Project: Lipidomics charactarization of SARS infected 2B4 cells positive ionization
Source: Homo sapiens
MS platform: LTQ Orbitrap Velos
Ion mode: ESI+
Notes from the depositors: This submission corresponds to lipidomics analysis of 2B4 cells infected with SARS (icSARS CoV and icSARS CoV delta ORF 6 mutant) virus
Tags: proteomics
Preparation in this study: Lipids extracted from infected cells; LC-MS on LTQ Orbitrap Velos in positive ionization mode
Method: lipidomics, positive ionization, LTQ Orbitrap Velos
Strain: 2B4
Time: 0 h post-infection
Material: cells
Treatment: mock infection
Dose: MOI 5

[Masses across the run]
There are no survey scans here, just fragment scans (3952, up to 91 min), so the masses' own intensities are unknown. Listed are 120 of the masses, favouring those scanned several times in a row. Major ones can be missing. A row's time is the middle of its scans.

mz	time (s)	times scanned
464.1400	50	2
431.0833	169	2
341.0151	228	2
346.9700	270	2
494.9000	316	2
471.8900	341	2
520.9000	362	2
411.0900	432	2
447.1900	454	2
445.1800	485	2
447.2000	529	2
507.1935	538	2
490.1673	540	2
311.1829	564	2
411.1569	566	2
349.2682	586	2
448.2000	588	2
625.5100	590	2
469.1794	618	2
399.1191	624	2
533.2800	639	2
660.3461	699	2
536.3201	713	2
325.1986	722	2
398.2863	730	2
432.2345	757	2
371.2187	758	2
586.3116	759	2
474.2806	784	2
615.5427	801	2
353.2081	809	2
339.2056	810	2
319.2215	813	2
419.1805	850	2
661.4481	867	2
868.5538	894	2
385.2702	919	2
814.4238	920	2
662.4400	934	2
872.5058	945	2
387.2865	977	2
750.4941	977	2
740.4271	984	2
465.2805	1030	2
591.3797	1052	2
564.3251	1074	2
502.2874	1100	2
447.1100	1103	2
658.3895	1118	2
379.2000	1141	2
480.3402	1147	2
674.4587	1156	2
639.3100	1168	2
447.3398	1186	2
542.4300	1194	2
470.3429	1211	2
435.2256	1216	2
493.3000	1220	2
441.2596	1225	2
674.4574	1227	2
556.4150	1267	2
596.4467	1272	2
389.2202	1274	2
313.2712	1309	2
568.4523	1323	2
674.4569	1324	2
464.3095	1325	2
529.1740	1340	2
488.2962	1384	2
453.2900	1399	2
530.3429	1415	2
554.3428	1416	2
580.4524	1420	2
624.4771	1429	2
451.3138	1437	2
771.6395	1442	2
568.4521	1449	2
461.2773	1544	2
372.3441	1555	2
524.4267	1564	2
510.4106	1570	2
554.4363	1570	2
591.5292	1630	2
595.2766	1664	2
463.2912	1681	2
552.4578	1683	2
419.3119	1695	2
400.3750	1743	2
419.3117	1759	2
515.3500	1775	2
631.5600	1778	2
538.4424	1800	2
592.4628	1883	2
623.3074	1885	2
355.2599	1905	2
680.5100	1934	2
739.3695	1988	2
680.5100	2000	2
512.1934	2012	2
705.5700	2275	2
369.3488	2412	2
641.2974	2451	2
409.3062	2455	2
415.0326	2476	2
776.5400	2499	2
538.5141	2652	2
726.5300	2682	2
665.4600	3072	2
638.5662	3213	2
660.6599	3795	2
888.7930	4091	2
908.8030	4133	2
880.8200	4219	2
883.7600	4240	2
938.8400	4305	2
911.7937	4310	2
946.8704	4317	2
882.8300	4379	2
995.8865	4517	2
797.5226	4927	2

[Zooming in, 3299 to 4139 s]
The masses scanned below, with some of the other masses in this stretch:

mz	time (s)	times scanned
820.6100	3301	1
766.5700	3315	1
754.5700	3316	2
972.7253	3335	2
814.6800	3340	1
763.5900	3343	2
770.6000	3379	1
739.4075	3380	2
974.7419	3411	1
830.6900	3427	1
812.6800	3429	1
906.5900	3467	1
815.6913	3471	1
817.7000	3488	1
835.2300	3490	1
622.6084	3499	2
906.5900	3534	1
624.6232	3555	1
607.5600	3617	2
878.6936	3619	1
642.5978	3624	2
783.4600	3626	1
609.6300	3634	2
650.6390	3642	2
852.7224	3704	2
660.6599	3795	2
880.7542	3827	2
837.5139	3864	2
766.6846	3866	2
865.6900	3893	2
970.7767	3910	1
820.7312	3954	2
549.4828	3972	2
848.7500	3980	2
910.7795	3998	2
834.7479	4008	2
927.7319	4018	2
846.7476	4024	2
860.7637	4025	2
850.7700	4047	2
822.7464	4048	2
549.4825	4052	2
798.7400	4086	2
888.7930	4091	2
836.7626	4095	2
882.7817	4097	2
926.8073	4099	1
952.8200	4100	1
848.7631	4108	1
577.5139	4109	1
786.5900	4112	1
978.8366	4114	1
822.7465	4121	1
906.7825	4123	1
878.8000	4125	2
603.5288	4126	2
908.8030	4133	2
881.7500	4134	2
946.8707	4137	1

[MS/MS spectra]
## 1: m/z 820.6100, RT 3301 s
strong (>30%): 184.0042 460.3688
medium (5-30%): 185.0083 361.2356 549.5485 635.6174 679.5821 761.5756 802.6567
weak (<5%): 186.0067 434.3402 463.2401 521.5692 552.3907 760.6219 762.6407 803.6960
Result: Tentative composition C46H88NNaO7P+. Another ion of the same compound would help confirm this. Confidence 0.56.
Peaks:
361.2356: C22H33O4+

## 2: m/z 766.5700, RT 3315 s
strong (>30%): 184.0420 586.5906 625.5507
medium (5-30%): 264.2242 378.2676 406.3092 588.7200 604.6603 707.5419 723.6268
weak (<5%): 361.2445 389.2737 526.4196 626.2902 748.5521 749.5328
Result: Tentative composition C44H81NO7P+. Confidence 0.71.
Peaks:
406.3092: C28H40NO+
586.5906: C40H76NO+
625.5507: C42H73O3+

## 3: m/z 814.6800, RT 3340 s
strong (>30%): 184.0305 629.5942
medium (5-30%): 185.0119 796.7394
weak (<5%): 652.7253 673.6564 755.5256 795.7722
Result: Tentatively the lipid SM 42:2;O2 (C47H93N2O6P, [M+H]+). What was isolated is the M+1 isotope of that ion. Confidence 0.57.

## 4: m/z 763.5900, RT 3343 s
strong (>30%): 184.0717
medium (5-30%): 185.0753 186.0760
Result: Tentative composition C41H84N2O8P+. Confidence 0.68.
Peaks:
184.0717: C5H15NO4P+

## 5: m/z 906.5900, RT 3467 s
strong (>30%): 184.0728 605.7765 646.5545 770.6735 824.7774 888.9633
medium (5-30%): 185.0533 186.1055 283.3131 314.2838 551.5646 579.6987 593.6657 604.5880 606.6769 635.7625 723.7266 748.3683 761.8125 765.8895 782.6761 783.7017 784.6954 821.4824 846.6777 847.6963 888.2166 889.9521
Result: [M+H]+ of PC 46:12, C54H84NO8P (rule-based lipid annotation). Only the total of carbons and double bonds is known.
Peaks:
184.0728: C5H15NO4P+

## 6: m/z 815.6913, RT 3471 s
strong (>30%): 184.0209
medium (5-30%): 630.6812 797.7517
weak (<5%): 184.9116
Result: Tentative composition C47H96N2O6P+. This scan alone may not settle the call. Some main peaks are unassigned, so the spectrum may be mixed.

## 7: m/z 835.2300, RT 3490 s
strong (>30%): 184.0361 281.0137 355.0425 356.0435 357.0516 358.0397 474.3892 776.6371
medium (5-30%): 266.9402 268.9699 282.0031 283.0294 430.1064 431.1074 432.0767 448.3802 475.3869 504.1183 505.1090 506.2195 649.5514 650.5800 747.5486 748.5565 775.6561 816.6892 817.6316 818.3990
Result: Tentative composition C40H44NaO18+. This scan alone may not settle the call. Confidence 0.59.
Peaks:
184.0361: C8H8O5+•
355.0425: C18H11O8+
504.1183: C22H25NaO12+•

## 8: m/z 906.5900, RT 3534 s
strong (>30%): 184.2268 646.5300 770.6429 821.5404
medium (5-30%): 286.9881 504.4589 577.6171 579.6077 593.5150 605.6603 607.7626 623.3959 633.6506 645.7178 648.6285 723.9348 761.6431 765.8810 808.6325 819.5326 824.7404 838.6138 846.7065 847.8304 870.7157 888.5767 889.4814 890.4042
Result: Tentative composition C47H87NO13P+. What was isolated is the M+2 isotope of that ion.

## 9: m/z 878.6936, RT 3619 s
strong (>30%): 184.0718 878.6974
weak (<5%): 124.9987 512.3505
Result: Level 3: PC O-44:5 | C52H96NO7P | [M+H]+.
Peaks:
124.9987: C2H6O4P+
184.0718: C5H15NO4P+
878.6974: precursor

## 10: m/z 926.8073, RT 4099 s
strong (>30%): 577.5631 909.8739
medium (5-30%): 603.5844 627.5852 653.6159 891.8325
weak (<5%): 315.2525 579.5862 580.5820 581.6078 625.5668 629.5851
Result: Tentative composition C59H108NO6+. Some main peaks are unassigned, so the spectrum may be mixed.

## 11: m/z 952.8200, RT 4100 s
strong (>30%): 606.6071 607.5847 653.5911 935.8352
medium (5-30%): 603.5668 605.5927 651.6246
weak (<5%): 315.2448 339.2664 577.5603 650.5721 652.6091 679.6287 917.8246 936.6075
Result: Tentative composition C61H110NO6+. This scan alone may not settle the call. Confidence 0.77.
Peaks:
603.5668: C40H75O3+
606.6071: C44H78+•
651.6246: C42H83O4+

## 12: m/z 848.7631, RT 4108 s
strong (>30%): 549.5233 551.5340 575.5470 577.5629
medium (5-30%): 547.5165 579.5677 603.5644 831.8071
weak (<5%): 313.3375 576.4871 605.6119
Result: Composition C53H102NO6+; not identified further. This scan alone may not settle the call.

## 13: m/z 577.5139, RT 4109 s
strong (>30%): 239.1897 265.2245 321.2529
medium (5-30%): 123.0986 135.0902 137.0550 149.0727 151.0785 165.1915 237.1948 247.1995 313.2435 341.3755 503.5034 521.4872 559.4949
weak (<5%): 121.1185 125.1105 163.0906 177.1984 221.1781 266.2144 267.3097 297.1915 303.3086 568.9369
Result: Composition C37H69O4+; not identified further. This scan alone may not settle the call.

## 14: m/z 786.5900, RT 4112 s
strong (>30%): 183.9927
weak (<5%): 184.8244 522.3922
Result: Tentative composition C44H85NO8P+. Confidence 0.81. Class: Glycerophospholipids.

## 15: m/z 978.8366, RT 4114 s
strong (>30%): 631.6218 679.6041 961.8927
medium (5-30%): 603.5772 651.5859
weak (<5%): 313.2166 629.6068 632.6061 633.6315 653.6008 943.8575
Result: Tentative composition C63H112NO6+. This scan alone may not settle the call.

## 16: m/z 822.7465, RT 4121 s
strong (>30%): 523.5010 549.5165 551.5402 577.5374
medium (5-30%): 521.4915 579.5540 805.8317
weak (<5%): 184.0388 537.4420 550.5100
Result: Tentative composition C51H100NO6+.

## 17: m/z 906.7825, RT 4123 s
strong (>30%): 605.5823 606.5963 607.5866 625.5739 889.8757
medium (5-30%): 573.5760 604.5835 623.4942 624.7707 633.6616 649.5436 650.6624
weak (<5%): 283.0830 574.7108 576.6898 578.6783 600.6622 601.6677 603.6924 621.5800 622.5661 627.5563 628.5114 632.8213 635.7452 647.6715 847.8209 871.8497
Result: Tentative composition C59H104NO5+. Another ion of the same compound would help confirm this.

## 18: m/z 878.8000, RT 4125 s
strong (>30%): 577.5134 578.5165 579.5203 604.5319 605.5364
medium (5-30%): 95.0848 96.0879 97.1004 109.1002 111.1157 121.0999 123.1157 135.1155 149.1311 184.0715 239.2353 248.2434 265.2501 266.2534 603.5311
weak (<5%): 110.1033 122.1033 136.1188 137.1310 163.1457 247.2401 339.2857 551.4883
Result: Tentative composition C55H106NO6+. What was isolated is the M+2 isotope of that ion. Confidence 0.81.

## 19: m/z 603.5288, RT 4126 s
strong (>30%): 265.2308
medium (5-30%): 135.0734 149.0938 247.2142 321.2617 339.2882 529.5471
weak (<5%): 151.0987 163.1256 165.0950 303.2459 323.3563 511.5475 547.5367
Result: Tentative composition C39H71O4+.

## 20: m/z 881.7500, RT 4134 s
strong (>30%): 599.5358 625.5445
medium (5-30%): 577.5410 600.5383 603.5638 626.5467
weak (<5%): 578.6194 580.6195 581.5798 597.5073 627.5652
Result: C55H102NaO6+; most likely C55H102O6 as [M+Na]+. No structure assigned. Confidence 0.91. Class: Glycerolipids. This scan alone may not settle the call.

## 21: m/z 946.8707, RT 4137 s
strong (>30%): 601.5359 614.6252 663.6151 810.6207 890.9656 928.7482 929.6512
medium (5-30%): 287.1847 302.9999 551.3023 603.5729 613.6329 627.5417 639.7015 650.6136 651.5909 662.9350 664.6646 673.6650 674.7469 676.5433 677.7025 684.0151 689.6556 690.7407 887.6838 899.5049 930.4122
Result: Tentative composition C60H116NO6+.

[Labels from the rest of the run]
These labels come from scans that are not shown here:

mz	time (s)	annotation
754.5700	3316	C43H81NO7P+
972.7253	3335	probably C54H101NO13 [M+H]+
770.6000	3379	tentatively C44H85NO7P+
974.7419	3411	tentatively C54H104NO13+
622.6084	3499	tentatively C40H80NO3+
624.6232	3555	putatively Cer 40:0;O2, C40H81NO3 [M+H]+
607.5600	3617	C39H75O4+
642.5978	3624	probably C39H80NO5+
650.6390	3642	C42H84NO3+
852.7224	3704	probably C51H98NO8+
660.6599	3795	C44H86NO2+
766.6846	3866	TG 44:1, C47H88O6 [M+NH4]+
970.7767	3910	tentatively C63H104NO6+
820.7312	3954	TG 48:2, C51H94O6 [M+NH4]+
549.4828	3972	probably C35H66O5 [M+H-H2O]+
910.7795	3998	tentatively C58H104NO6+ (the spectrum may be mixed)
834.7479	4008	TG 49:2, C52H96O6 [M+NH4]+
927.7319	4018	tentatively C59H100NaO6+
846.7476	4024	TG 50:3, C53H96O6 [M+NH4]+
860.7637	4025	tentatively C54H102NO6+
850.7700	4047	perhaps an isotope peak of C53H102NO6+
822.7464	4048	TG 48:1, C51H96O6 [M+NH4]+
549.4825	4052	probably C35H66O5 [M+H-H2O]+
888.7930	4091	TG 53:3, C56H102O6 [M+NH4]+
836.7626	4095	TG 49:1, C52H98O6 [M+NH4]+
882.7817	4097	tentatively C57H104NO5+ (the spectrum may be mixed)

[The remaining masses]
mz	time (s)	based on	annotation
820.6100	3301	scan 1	tentatively C46H88NNaO7P+
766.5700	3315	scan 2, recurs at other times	tentatively C44H81NO7P+ (perhaps background, or a peak's tail)
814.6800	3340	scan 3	perhaps an isotope peak of C47H94N2O6P+
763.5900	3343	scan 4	tentatively C41H84N2O8P+
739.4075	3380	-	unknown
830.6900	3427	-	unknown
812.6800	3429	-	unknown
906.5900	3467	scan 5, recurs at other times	PC 46:12, C54H84NO8P [M+H]+ (perhaps background, or a peak's tail)
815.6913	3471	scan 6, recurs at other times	tentatively C47H96N2O6P+ (the spectrum may be mixed) (perhaps background, or a peak's tail)
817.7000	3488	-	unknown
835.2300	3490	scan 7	tentatively C40H44NaO18+
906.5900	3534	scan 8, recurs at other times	perhaps an isotope peak of C47H87NO13P+ (perhaps background, or a peak's tail)
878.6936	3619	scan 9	PC O-44:5, C52H96NO7P [M+H]+
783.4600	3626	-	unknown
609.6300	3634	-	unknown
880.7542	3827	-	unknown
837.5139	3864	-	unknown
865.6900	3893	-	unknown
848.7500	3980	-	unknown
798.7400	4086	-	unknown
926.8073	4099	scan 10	tentatively C59H108NO6+ (the spectrum may be mixed)
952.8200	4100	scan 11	tentatively C61H110NO6+
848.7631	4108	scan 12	probably C53H102NO6+
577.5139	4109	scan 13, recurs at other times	probably C37H69O4+ (perhaps background, or a peak's tail)
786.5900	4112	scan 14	tentatively C44H85NO8P+
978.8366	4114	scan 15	tentatively C63H112NO6+
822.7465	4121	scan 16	tentatively C51H100NO6+
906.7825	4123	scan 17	tentatively C59H104NO5+
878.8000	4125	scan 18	perhaps an isotope peak of C55H106NO6+
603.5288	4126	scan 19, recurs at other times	tentatively C39H71O4+ (perhaps background, or a peak's tail)
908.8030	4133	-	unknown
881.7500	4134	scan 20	probably C55H102O6 [M+Na]+
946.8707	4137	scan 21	tentatively C60H116NO6+